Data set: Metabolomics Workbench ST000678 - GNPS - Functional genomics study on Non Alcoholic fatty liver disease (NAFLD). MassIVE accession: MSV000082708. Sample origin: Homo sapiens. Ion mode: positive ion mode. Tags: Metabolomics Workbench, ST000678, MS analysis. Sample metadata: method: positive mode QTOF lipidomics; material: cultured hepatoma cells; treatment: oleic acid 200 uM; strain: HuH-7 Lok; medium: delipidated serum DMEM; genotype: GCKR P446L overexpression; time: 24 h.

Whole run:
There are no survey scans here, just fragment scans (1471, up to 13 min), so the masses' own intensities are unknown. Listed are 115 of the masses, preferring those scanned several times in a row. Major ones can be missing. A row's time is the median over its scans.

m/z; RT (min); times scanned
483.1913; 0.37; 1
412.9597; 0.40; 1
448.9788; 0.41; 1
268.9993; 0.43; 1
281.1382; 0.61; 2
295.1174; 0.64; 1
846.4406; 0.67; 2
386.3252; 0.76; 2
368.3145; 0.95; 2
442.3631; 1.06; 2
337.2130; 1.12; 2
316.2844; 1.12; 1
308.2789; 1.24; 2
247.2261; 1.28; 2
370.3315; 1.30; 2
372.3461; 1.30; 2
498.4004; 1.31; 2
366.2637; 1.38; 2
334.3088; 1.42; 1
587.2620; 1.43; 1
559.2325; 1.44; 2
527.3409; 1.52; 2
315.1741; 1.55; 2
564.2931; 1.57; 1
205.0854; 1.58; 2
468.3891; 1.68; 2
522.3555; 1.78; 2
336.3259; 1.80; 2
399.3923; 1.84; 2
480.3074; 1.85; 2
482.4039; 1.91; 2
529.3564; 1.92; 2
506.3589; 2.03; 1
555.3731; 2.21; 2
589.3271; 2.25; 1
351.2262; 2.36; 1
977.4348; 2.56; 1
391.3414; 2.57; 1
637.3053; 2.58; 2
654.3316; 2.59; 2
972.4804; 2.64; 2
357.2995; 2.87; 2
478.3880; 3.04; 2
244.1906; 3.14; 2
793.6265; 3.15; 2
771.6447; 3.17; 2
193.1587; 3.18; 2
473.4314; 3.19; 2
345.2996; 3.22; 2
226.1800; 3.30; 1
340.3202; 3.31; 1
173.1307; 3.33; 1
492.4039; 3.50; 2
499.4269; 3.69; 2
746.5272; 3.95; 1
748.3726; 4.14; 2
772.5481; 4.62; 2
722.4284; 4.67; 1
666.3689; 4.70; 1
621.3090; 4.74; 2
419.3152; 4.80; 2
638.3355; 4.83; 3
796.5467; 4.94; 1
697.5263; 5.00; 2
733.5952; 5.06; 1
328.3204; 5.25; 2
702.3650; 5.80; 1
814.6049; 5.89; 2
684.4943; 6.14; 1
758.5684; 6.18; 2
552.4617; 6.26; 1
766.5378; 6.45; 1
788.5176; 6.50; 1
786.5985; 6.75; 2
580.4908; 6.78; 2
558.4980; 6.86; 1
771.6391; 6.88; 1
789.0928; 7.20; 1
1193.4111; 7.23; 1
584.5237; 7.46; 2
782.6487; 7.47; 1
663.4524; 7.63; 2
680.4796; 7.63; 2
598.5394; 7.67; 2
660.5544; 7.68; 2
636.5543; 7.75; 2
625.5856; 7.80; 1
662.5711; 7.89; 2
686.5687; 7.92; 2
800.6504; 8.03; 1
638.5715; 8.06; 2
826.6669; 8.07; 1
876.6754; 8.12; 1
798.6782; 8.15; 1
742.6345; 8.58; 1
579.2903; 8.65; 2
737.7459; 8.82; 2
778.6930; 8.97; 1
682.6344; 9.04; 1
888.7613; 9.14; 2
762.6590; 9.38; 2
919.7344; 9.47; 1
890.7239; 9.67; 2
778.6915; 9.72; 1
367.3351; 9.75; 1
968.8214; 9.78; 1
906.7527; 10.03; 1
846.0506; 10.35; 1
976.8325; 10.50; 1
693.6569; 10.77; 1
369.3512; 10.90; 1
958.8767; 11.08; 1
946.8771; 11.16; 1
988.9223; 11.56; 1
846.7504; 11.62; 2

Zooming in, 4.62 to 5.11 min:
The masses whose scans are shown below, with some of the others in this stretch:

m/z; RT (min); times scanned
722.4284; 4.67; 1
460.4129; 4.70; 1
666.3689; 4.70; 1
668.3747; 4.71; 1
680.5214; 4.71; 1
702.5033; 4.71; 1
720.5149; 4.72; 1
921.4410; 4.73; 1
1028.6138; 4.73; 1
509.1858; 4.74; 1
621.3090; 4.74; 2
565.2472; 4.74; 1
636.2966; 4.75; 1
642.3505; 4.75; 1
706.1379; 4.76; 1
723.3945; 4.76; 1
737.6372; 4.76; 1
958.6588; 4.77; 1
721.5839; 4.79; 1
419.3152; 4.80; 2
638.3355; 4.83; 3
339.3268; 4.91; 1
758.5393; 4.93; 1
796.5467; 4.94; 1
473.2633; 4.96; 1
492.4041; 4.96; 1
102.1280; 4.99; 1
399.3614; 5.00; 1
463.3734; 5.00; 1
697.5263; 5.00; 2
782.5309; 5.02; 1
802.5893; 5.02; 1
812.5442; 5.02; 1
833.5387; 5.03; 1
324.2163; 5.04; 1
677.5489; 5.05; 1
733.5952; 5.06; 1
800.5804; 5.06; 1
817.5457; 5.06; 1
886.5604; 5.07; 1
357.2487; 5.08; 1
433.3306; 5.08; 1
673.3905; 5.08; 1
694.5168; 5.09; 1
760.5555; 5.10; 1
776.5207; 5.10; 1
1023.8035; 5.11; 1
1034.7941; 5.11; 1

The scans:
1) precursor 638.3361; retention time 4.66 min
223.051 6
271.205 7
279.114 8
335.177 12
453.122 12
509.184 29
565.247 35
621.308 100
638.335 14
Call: Tentative composition C33H54NO7P2+. (p = 0.59).
Possible structures for C33H50O7P2 [M+NH4]+ (probability):
  CC(C)(C)c1ccc(OP2OCC3(CO2)COP(=O)(Oc2ccc(C(C)(C)C)cc2C(C)(C)C)OC3)c(C(C)(C)C)c1: 39%
  other: 61%
Peaks:
  223.051 = C11H12O3P+
  271.205 = C19H27O+
  279.114 = C15H20O3P+
  453.122 = C21H27O7P2+
  509.184 = C25H35O7P2+
  565.247 = C29H43O7P2+
  621.308 = C33H51O7P2+
  638.335 = precursor

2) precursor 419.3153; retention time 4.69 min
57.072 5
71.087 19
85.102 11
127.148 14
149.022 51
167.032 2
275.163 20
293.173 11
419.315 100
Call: Likely Diisononyl phthalate, CC(C)CCCCCCOC(=O)c1ccccc1C(=O)OCCCCCCC(C)C or a close isomer (C26H42O4, [M+H]+). (p = 0.76). Likely class: Benzene and substituted derivatives.
Peaks:
  127.148 = C9H19+
  149.022 = C8H5O3+
  275.163 = C17H23O3+
  293.173 = C17H25O4+
  419.315 = precursor

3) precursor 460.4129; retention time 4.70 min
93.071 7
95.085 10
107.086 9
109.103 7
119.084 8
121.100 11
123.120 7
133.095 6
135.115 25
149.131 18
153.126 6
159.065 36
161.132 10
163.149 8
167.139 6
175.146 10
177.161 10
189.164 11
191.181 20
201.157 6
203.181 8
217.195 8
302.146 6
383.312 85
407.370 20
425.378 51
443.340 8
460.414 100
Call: Composition C30H54NO2+; not identified further. This scan alone may not settle the call.

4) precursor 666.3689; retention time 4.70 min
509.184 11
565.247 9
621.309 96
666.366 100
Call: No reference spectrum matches. Ranked ion formulas (unconfirmed): C31H56NO14+ 0.37. Precursor loses C2H7N to 621.309.

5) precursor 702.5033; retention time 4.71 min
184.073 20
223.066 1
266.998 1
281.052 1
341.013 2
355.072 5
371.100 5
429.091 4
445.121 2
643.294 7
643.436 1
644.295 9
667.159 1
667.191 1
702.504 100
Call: Ion C38H73NO8P+, likely [M+H]+ of C38H72NO8P; structure open.

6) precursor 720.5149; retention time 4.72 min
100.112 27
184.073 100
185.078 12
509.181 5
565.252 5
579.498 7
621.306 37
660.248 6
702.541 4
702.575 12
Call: Tentative composition C38H75NO9P+. This ion alone may not settle the call. (p = 0.59).
Peaks:
  100.112 = C6H14N+
  184.073 = C5H15NO4P+
  579.498 = C36H67O5+

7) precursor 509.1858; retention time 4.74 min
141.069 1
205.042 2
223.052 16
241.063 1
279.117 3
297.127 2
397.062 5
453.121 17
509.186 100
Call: Likely metal adduct ion. (p = 0.66)

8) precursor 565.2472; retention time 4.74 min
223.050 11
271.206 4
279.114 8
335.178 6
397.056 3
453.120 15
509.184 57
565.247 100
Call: Tentative composition C29H43O7P2+. (p = 0.58).
Peaks:
  271.206 = C19H27O+
  279.114 = C15H20O3P+
  453.120 = C21H27O7P2+
  509.184 = C25H35O7P2+
  565.247 = precursor

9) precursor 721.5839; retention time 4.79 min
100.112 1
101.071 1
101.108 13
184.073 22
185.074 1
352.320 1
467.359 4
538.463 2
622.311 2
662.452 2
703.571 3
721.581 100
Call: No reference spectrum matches. No formula scored well. Precursor loses H2O to 703.571. Fragments with one fitting formula: 101.108 C5H13N2+, 101.071 C4H9N2O+, 100.112 C6H14N+.

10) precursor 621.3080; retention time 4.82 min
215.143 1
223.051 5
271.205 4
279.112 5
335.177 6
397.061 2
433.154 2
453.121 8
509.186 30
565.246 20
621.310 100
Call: Ion C33H51O7P2+, likely [M+H]+ of C33H50O7P2; structure open. (p = 0.93). Likely class: Benzene and substituted derivatives.
Peaks:
  215.143 = C15H19O+
  223.051 = C11H12O3P+
  271.205 = C19H27O+
  397.061 = C17H19O7P2+
  433.154 = C19H31O7P2+
  453.121 = C21H27O7P2+
  509.186 = C25H35O7P2+
  565.246 = C29H43O7P2+
  621.310 = precursor

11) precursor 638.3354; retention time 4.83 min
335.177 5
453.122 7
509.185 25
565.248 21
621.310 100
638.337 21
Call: Tentative composition C33H54NO7P2+. (p = 0.59).
Possible structures for C33H50O7P2 [M+NH4]+ (probability):
  CC(C)(C)c1ccc(OP2OCC3(CO2)COP(=O)(Oc2ccc(C(C)(C)C)cc2C(C)(C)C)OC3)c(C(C)(C)C)c1: 39%
  other: 61%
Peaks:
  453.122 = C21H27O7P2+
  509.185 = C25H35O7P2+
  565.248 = C29H43O7P2+
  621.310 = C33H51O7P2+
  638.337 = precursor

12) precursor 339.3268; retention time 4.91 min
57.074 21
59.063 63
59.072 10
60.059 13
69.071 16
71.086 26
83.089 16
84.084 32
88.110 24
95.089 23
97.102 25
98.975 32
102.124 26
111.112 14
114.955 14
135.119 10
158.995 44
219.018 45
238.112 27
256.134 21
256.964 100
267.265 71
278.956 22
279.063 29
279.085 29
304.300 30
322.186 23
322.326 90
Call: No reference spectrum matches. No formula scored well. Fragments with one fitting formula: 97.102 C7H13+, 71.086 C5H11+.

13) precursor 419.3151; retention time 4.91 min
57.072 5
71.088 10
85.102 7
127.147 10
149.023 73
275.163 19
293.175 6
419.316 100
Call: Composition C26H43O4+; not identified further. (p = 0.99). Likely class: Benzene and substituted derivatives.
Peaks:
  127.147 = C9H19+
  149.023 = C8H5O3+
  275.163 = C17H23O3+
  293.175 = C17H25O4+
  419.316 = precursor

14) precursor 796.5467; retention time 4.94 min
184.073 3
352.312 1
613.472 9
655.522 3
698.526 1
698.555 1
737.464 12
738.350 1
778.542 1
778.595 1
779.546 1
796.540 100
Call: Tentative composition C42H80NNaO9P+. (p = 0.82) Likely class: Glycerophospholipids.

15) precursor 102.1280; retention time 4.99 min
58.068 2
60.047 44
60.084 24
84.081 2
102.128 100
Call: Tentative composition C6H16N+.

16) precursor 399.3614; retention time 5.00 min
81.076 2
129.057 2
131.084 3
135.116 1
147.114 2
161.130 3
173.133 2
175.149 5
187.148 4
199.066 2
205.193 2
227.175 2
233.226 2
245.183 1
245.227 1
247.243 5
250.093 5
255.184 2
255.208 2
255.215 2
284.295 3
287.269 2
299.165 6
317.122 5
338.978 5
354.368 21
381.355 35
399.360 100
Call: Composition C28H47O+; not identified further. This scan alone may not settle the call.

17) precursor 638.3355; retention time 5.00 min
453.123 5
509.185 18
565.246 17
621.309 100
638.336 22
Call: Tentative composition C33H54NO7P2+. (p = 0.59).
Possible structures for C33H50O7P2 [M+NH4]+ (probability):
  CC(C)(C)c1ccc(OP2OCC3(CO2)COP(=O)(Oc2ccc(C(C)(C)C)cc2C(C)(C)C)OC3)c(C(C)(C)C)c1: 39%
  other: 61%
Peaks:
  453.123 = C21H27O7P2+
  509.185 = C25H35O7P2+
  565.246 = C29H43O7P2+
  621.309 = C33H51O7P2+
  638.336 = precursor

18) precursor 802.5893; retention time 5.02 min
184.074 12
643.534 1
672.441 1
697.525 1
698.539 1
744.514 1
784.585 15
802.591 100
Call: Ion C44H85NO9P+, likely [M+H]+ of C44H84NO9P; structure open. (p = 0.79). Likely class: Glycerophospholipids.
Peaks:
  184.074 = C5H15NO4P+
  744.514 = C40H75NO9P+
  784.585 = C44H83NO8P+
  802.591 = precursor

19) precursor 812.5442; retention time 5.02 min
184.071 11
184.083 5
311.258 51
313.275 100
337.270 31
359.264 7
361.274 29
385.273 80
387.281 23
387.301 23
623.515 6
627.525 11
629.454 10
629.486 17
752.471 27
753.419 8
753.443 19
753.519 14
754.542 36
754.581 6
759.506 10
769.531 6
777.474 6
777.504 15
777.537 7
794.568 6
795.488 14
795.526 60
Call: Probably PS 38:4, C44H78NO10P, as [M+H]+. (p = 0.71).
Peaks:
  311.258 = C19H35O3+
  361.274 = C23H37O3+
  387.301 = C22H44O3P+
  623.515 = C38H72O4P+
  759.506 = C40H74NO10P+•
  777.504 = C44H74O9P+

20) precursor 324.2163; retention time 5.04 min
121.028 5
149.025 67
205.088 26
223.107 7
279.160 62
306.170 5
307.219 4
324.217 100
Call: Tentative composition C18H30NO4+. The call may need more than this one scan.

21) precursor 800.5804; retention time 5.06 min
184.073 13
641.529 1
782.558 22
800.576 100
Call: Tentative composition C44H83NO9P+. This scan alone may not settle the call.

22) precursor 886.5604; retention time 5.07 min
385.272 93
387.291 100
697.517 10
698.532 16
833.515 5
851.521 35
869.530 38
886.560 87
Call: Ion C50H81NO10P+, likely [M+NH4]+ of C50H77O10P; structure open. (p = 0.97). Likely class: Glycerophospholipids.
Peaks:
  387.291 = C25H39O3+
  833.515 = C50H74O8P+
  851.521 = C50H76O9P+
  869.530 = C50H78O10P+
  886.560 = precursor

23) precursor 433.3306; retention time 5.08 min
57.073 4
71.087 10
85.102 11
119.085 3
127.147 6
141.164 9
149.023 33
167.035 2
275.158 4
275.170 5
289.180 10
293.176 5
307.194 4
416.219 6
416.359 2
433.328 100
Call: Ion C27H45O4+, likely [M+H]+ of C27H44O4; structure open. (p = 0.92). Likely class: Benzene and substituted derivatives. This scan alone may not settle the call.
Possible structures for C27H44O4 [M+H]+ (probability):
  2-O-decyl 1-O-nonyl benzene-1,2-dicarboxylate, CCCCCCCCCCOC(=O)c1ccccc1C(=O)OCCCCCCCCC: 13%
  other: 87%
Peaks:
  119.085 = C9H11+
  127.147 = C9H19+
  141.164 = C10H21+
  149.023 = C8H5O3+
  289.180 = C18H25O3+
  293.176 = C17H25O4+
  433.328 = precursor

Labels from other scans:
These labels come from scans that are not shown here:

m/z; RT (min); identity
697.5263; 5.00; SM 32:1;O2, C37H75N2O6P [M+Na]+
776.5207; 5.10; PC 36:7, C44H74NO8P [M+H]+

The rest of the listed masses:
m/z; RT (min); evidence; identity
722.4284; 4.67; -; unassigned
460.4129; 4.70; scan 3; probably C30H54NO2+
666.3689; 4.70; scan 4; unassigned
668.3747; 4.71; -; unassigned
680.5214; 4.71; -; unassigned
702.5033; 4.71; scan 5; probably C38H72NO8P [M+H]+
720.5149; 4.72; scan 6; tentatively C38H75NO9P+
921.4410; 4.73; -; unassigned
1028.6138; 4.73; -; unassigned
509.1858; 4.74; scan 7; probably a metal adduct ion
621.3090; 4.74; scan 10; probably C33H50O7P2 [M+H]+
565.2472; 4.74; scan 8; tentatively C29H43O7P2+
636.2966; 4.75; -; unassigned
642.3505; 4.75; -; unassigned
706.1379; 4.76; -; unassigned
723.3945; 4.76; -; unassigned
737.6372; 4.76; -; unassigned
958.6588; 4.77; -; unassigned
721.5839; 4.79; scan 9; unassigned
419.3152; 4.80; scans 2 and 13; likely Diisononyl phthalate or an isomer, C26H42O4 [M+H]+, usually a lab contaminant
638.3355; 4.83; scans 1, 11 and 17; tentatively C33H54NO7P2+
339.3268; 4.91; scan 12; unassigned
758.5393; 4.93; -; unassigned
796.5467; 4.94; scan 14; tentatively C42H80NNaO9P+
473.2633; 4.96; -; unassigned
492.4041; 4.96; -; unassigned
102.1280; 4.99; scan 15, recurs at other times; tentatively C6H16N+ (perhaps background, or a peak's tail)
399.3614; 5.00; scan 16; probably C28H47O+
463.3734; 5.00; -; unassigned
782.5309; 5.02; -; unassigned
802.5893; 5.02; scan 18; probably C44H84NO9P [M+H]+
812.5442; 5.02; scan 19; likely PS 38:4, C44H78NO10P [M+H]+
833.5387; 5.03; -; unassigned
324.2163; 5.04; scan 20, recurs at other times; tentatively C18H30NO4+ (perhaps background, or a peak's tail)
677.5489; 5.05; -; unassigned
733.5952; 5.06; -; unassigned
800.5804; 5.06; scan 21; tentatively C44H83NO9P+
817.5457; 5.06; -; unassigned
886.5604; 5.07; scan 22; probably C50H77O10P [M+NH4]+
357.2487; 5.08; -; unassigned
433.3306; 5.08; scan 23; probably C27H44O4 [M+H]+
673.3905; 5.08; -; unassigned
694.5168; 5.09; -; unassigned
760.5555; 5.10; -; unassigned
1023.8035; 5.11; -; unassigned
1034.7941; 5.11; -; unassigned